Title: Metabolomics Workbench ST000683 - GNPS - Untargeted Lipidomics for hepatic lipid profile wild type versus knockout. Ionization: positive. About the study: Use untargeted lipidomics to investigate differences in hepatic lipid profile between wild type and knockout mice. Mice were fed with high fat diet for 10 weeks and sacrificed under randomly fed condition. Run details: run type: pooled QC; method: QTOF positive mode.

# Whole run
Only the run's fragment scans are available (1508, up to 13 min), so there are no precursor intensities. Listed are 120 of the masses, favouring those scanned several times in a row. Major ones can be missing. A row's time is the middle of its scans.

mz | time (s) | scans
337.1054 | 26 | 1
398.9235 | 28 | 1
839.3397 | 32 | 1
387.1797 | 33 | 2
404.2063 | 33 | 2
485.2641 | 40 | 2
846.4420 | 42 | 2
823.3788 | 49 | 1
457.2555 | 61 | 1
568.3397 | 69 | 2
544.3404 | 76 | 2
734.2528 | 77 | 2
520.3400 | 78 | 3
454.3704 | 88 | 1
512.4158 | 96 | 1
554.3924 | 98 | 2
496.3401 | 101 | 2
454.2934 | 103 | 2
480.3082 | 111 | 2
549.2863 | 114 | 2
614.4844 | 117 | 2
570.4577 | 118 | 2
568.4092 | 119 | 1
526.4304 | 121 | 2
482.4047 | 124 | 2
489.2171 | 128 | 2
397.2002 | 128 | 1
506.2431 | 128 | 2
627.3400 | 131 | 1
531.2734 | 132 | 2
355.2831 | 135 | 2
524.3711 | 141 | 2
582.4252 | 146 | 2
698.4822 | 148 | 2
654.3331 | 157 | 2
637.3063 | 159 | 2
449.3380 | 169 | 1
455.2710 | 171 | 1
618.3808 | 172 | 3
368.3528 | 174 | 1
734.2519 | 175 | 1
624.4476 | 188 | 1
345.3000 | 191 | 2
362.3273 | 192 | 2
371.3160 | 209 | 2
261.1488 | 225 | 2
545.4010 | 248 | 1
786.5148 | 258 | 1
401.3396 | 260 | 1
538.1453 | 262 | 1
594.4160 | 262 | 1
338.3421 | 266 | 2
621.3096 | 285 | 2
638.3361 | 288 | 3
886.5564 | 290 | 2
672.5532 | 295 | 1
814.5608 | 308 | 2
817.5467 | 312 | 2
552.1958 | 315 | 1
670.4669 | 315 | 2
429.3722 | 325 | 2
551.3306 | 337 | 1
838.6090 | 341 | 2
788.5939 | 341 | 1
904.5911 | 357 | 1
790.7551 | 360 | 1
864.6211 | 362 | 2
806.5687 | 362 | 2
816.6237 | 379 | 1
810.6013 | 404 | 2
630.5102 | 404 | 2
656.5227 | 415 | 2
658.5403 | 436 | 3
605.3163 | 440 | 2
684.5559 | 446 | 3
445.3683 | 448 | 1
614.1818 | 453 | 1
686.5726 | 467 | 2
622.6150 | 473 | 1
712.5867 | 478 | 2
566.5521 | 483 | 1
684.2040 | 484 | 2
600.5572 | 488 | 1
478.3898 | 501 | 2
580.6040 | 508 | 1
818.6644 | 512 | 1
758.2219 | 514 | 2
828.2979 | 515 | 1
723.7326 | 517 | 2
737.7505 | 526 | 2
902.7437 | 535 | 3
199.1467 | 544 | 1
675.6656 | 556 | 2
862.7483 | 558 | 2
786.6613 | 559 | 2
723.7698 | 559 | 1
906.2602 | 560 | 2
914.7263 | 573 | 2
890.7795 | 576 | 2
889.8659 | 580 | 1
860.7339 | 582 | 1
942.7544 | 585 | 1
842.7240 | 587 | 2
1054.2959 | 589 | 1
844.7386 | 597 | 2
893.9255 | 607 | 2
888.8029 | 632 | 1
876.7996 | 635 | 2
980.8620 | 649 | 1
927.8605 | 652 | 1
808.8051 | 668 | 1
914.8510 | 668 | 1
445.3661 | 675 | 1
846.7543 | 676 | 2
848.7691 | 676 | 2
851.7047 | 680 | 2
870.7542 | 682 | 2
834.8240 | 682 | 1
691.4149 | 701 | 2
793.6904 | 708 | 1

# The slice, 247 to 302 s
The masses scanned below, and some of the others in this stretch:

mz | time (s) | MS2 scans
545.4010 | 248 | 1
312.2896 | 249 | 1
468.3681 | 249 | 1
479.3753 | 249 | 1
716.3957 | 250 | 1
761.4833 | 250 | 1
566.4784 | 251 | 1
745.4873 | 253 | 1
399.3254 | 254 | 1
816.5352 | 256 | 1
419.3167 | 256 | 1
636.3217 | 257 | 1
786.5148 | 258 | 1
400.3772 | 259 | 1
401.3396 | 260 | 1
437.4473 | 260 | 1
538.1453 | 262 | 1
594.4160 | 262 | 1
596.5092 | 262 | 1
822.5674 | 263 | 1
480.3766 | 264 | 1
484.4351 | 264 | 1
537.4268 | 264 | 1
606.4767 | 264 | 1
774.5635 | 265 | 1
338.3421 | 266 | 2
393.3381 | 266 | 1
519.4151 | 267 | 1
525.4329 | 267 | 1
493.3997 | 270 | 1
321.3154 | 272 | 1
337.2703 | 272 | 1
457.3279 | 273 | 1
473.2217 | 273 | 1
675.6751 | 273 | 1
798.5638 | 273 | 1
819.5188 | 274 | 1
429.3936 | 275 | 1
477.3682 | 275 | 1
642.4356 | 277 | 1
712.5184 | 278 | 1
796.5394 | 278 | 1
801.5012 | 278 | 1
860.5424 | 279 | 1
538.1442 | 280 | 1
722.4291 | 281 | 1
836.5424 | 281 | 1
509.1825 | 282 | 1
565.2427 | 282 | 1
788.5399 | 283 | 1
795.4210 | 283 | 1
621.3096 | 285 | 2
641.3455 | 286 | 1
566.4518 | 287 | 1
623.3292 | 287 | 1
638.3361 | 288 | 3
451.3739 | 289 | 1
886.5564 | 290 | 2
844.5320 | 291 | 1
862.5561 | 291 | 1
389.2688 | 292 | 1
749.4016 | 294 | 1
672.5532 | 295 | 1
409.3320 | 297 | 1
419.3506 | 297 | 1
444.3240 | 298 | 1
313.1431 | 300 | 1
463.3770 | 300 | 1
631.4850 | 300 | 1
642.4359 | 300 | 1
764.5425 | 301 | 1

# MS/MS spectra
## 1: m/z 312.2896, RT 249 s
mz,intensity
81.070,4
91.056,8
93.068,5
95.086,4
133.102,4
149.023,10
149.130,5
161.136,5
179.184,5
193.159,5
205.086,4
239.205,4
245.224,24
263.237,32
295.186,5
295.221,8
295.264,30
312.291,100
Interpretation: Ion formula probably C19H38NO2+. A better scan would help confirm this.

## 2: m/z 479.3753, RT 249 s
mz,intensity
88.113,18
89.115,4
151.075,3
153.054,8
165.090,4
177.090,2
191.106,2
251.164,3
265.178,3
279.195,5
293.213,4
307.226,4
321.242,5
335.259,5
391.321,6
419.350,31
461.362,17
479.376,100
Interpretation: Ion formula probably C29H51O5+. Possibly formed in the source.
Annotated peaks: 479.376 C29H51O5+ (precursor) | 461.362 C29H49O4+ | 419.350 C27H47O3+ | 391.321 C25H43O3+ | 335.259 C21H35O3+ | 321.242 C20H33O3+ | 307.226 C19H31O3+ | 279.195 C17H27O3+ | 265.178 C16H25O3+ | 251.164 C15H23O3+ | 191.106 C12H15O2+ | 177.090 C11H13O2+ | 165.090 C10H13O2+ | 153.054 C8H9O3+ | 151.075 C9H11O2+

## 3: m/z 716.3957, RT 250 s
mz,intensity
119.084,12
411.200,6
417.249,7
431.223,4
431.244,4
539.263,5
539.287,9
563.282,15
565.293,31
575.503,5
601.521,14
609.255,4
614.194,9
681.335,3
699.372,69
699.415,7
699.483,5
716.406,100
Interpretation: Losses from the precursor: NH3 to 699.372.

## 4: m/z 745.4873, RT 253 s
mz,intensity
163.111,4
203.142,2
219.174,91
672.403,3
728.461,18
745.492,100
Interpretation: Tentatively CC(C)(C)c1cc(Cn2c(=O)n(Cc3cc(C(C)(C)C)c(O)c(C(C)(C)C)c3)c(=O)n(Cc3cc(C(C)(C)C)c(O)c(C(C)(C)C)c3)c2=O)ccc1O (C44H61N3O6, [M+NH4]+).
Chance of each structure for C44H61N3O6 [M+NH4]+: CC(C)(C)c1cc(Cn2c(=O)n(Cc3cc(C(C)(C)C)c(O)c(C(C)(C)C)c3)c(=O)n(Cc3cc(C(C)(C)C)c(O)c(C(C)(C)C)c3)c2=O)ccc1O: 67% | something else: 33%
Annotated peaks: 745.492 C44H65N4O6+ (precursor) | 728.461 C44H62N3O6+ | 219.174 C15H23O+ | 163.111 C11H15O+

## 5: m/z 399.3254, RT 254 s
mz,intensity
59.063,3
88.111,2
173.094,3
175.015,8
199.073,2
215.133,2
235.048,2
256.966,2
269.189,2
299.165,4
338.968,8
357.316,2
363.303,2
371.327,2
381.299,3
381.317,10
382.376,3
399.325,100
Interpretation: The ion is C27H43O2+.

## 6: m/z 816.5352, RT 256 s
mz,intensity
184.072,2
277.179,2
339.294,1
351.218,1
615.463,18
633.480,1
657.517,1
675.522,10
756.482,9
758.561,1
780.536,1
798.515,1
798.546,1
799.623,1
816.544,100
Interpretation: Ion formula probably C43H79NO11P+.
Annotated peaks: 816.544 C43H79NO11P+ (precursor) | 756.482 C40H71NO10P+ | 675.522 C41H71O7+ | 277.179 C17H25O3+ | 184.072 C5H15NO4P+

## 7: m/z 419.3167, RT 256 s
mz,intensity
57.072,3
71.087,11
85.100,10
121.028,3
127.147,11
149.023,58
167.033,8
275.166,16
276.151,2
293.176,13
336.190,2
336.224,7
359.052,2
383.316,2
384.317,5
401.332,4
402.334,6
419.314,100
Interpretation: Likely Diisononyl phthalate, CC(C)CCCCCCOC(=O)c1ccccc1C(=O)OCCCCCCC(C)C or a close isomer (C26H42O4, [M+H]+).
Annotated peaks: 419.314 C26H43O4+ (precursor) | 293.176 C17H25O4+ | 275.166 C17H23O3+ | 167.033 C8H7O4+ | 149.023 C8H5O3+ | 127.147 C9H19+ | 121.028 C7H5O2+

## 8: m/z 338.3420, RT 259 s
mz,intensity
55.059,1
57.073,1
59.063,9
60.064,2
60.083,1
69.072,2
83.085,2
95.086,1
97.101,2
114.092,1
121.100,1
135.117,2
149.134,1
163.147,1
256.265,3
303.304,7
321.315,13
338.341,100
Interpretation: A weak lead: FA 22:1 amide, C22H43NO, [M+H]+.
Annotated peaks: 338.341 C22H44NO+ (precursor) | 321.315 C22H41O+ | 303.304 C22H39+ | 256.265 C16H34NO+ | 163.147 C12H19+ | 135.117 C10H15+ | 121.100 C9H13+ | 114.092 C6H12NO+ | 97.101 C7H13+ | 95.086 C7H11+ | 83.085 C6H11+

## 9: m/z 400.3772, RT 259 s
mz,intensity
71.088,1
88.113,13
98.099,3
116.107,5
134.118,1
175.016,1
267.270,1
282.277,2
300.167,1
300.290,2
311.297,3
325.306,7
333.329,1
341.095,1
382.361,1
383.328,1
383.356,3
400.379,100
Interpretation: Ion formula probably C24H50NO3+. A better scan would help confirm this.
Annotated peaks: 400.379 C24H50NO3+ (precursor) | 300.290 C18H38NO2+ | 267.270 C18H35O+ | 134.118 C6H16NO2+ | 116.107 C6H14NO+ | 88.113 C5H14N+

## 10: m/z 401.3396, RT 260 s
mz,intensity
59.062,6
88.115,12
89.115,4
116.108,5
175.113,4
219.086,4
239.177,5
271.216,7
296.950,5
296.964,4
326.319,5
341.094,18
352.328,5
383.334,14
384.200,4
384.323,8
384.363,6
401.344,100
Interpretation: Fragments with one fitting formula: 116.108 C6H14NO+.

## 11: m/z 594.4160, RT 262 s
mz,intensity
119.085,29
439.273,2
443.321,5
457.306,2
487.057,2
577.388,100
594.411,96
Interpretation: Losses from the precursor: NH3 to 577.388. Fragments with one fitting formula: 119.085 C9H11+.

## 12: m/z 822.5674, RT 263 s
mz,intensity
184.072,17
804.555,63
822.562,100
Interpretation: Likely formula C46H80NO9P ([M+H]+, ion C46H81NO9P+). Likely class: Glycerophospholipids.
Annotated peaks: 822.562 C46H81NO9P+ (precursor) | 804.555 C46H79NO8P+

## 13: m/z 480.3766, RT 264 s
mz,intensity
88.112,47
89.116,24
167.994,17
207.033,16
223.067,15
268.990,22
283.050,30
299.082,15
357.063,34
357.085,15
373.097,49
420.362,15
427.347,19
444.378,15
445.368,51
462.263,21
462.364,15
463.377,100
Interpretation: Losses from the precursor: H2O to 462.364. Fragments with one fitting formula: 88.112 C5H14N+.

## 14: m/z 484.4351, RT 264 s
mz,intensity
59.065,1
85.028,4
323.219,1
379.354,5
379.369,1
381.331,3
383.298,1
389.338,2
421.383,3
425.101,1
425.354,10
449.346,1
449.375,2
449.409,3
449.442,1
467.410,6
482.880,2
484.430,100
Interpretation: Losses from the precursor: NH3 to 467.410. Fragments with one fitting formula: 85.028 C4H5O2+.

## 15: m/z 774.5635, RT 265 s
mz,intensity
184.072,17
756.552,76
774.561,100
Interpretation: Probably PC 34:2;O, C42H80NO9P, as [M+H]+.
Annotated peaks: 774.561 C42H81NO9P+ (precursor) | 756.552 C42H79NO8P+ | 184.072 C5H15NO4P+

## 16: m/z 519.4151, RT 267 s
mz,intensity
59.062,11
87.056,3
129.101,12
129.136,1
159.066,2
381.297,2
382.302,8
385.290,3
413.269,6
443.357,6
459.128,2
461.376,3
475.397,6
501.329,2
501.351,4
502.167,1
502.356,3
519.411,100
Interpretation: Fragments with one fitting formula: 87.056 C3H7N2O+.

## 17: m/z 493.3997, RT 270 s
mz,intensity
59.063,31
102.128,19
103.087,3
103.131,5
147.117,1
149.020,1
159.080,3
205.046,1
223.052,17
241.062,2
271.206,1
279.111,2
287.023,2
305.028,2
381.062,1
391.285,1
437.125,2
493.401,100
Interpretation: Fragments with one fitting formula: 103.087 C4H11N2O+, 102.128 C6H16N+.

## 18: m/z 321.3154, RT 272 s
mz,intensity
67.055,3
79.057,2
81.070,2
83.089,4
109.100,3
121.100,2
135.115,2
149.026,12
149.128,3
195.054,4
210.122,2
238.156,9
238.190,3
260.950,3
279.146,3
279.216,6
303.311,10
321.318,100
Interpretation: Ion formula probably C22H41O+. A better scan would help confirm this.

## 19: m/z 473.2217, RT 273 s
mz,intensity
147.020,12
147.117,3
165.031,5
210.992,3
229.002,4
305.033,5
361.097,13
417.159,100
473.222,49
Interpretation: Losses from the precursor: C4H8 to 417.159. Tentative formulas, best first: C23H39O6P2+ 0.26.

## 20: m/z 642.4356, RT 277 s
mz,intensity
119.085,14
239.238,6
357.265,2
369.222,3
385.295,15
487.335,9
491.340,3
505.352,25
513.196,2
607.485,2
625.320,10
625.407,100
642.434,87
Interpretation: Losses from the precursor: NH3 to 625.407. Fragments with one fitting formula: 119.085 C9H11+.

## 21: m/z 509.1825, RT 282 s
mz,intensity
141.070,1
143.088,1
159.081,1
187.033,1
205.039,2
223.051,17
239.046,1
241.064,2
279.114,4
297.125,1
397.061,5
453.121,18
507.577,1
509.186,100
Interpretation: Likely metal adduct ion.

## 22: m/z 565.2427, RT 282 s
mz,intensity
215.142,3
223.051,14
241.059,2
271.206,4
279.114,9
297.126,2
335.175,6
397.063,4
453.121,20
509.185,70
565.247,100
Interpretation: Ion formula probably C29H43O7P2+.
Annotated peaks: 565.247 C29H43O7P2+ (precursor) | 509.185 C25H35O7P2+ | 453.121 C21H27O7P2+ | 279.114 C15H20O3P+ | 271.206 C19H27O+ | 223.051 C11H12O3P+

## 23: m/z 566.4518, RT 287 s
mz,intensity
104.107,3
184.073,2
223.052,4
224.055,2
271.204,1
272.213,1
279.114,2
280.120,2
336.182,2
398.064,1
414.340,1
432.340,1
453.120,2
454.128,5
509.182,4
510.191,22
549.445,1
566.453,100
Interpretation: Ion formula probably C30H65NO6P+.

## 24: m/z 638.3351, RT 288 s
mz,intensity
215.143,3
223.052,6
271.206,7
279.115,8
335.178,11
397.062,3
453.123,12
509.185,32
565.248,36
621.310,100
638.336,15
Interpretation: Ion formula probably C33H54NO7P2+.
Chance of each structure for C33H50O7P2 [M+NH4]+: CC(C)(C)c1ccc(OP2OCC3(CO2)COP(=O)(Oc2ccc(C(C)(C)C)cc2C(C)(C)C)OC3)c(C(C)(C)C)c1: 39% | something else: 61%
Annotated peaks: 638.336 C33H54NO7P2+ (precursor) | 621.310 C33H51O7P2+ | 565.248 C29H43O7P2+ | 509.185 C25H35O7P2+ | 453.123 C21H27O7P2+ | 271.206 C19H27O+ | 223.052 C11H12O3P+

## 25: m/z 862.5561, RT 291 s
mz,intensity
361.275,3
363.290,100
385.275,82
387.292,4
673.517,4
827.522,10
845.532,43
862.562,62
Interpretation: Ion formula probably C48H81NO10P+.
Annotated peaks: 862.562 C48H81NO10P+ (precursor) | 845.532 C48H78O10P+ | 827.522 C48H76O9P+ | 385.275 C25H37O3+ | 363.290 C23H39O3+

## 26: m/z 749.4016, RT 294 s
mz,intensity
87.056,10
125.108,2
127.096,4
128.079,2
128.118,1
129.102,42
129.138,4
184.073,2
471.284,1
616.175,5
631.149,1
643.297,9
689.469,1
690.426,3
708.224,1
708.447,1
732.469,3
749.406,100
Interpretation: Fragments with one fitting formula: 129.138 C7H17N2+, 125.108 C7H13N2+, 87.056 C3H7N2O+.

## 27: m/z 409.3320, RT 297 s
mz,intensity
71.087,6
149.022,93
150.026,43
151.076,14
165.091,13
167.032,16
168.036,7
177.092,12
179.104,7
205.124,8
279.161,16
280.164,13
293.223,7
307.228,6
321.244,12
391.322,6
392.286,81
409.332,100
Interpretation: Fragments with one fitting formula: 71.087 C5H11+.

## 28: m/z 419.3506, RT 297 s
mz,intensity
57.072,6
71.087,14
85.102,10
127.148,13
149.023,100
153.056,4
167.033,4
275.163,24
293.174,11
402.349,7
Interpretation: Fragments with one fitting formula: 127.148 C9H19+, 85.102 C6H13+.

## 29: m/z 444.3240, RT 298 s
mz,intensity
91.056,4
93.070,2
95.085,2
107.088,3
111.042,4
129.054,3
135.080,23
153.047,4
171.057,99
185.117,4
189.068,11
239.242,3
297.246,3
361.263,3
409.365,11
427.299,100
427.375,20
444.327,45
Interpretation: Losses from the precursor: NH3 to 427.299. Tentative formulas, best first: C24H47NO4P+ 0.16.

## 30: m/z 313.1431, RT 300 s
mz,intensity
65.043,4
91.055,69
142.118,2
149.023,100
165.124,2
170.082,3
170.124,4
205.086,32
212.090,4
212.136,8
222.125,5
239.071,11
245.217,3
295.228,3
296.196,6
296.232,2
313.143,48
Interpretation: Likely Benzyl butyl phthalate, CCCCOC(=O)c1ccccc1C(=O)OCc1ccccc1 or a close isomer (C19H20O4, [M+H]+). Likely class: Benzene and substituted derivatives.
Chance of each structure for C19H20O4 [M+H]+: Benzyl butyl phthalate, CCCCOC(=O)c1ccccc1C(=O)OCc1ccccc1: 44% | something else: 56%
Annotated peaks: 313.143 C19H21O4+ (precursor) | 239.071 C15H11O3+ | 205.086 C12H13O3+ | 149.023 C8H5O3+ | 91.055 C7H7+

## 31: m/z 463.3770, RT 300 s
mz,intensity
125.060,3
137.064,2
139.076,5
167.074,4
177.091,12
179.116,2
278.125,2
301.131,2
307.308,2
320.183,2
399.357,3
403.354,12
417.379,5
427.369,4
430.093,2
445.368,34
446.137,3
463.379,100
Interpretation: Ion formula probably C29H51O4+. This spectrum alone may not be enough to confirm it.
Chance of each structure for C29H50O4 [M+H]+: CC1=C(C)C(=O)C2(CCC(C)(O)CCCC(C)CCCC(C)CCCC(C)C)OC2(C)C1=O: 6% | Alpha-Tocospiro A, CC(=O)C1(O)C(C)=C(C)C(=O)C12CCC(C)(CCCC(C)CCCC(C)CCCC(C)C)O2: 6% | CC1=C(CCC(C)(O)CCCC(C)CCCC(C)CCCC(C)C)C(=O)C2(C)OC2(C)C1=O: 6% | CC(=O)C12OC(C)(CCCC(C)CCCC(C)CCCC(C)C)CCC1(O)C(=O)C(C)=C2C: 3% | something else: 79%
Annotated peaks: 463.379 C29H51O4+ (precursor) | 445.368 C29H49O3+ | 177.091 C11H13O2+ | 139.076 C8H11O2+ | 125.060 C7H9O2+

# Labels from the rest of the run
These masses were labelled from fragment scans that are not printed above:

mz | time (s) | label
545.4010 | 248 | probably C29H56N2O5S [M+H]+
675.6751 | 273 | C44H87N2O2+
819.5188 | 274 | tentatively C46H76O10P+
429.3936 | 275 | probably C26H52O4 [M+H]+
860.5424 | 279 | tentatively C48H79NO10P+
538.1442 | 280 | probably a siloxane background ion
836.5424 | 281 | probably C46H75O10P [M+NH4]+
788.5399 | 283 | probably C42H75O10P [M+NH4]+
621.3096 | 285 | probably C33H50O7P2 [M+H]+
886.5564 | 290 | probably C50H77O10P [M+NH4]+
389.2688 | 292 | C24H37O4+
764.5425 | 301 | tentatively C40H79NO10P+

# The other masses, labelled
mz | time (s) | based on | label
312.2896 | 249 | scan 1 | tentatively C19H38NO2+
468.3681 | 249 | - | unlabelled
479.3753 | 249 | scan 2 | tentatively C29H51O5+
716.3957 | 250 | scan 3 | unlabelled
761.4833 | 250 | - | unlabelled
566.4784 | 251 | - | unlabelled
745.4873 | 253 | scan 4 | tentatively CC(C)(C)c1cc(Cn2c(=O)n(Cc3cc(C(C)(C)C)c(O)c(C(C)(C)C)c3)c(=O)n(Cc3cc(C(C)(C)C)c(O)c(C(C)(C)C)c3)c2=O)ccc1O, C44H61N3O6 [M+NH4]+, usually a lab contaminant
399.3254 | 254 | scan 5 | probably C27H43O2+
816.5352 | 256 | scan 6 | tentatively C43H79NO11P+
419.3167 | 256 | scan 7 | likely Diisononyl phthalate or an isomer, C26H42O4 [M+H]+, usually a lab contaminant
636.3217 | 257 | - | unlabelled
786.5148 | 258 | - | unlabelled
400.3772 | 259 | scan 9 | tentatively C24H50NO3+
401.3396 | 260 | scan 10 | unlabelled
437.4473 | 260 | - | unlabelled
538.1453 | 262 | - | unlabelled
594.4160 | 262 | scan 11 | unlabelled
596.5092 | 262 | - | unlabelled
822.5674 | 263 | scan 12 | probably C46H80NO9P [M+H]+
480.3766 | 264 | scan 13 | unlabelled
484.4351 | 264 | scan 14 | unlabelled
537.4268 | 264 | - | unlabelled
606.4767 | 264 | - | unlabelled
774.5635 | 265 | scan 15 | likely PC 34:2;O, C42H80NO9P [M+H]+
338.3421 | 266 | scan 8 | tentatively FA 22:1 amide, C22H43NO [M+H]+, usually a lab contaminant
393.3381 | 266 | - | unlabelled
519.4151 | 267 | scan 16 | unlabelled
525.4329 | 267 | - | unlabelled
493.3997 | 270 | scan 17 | unlabelled
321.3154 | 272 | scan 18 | tentatively C22H41O+
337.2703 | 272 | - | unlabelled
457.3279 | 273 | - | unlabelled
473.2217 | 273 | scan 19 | unlabelled
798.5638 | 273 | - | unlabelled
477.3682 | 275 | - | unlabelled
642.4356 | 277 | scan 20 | unlabelled
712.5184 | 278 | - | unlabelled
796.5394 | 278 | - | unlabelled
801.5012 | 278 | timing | probably [M+H-H2O]+ of the molecule that gives 836.5424 (C46H75O10P)
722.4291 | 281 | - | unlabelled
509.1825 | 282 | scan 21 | probably a metal adduct ion
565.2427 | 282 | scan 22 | tentatively C29H43O7P2+
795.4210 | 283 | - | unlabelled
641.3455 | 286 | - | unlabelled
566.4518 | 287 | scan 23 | tentatively C30H65NO6P+
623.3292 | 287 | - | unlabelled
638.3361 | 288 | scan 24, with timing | probably [M+NH4]+ of the molecule that gives 621.3096 (C33H50O7P2)
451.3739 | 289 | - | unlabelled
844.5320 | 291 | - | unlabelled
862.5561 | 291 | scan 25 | tentatively C48H81NO10P+
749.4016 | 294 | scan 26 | unlabelled
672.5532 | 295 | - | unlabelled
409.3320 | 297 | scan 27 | unlabelled
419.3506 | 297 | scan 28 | unlabelled
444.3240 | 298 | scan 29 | unlabelled
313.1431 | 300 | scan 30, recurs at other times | likely Benzyl butyl phthalate or an isomer, C19H20O4 [M+H]+, usually a lab contaminant (perhaps background, or a peak's tail)
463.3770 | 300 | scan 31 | tentatively C29H51O4+
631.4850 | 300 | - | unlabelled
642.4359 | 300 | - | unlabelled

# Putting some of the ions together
- At 281 s, 2 masses probably come from one molecule, C46H75O10P: 836.5424 [M+NH4]+ and 801.5012 [M+H-H2O]+.
- At 285 s, 2 masses probably come from one molecule, C33H50O7P2: 621.3096 [M+H]+ and 638.3361 [M+NH4]+.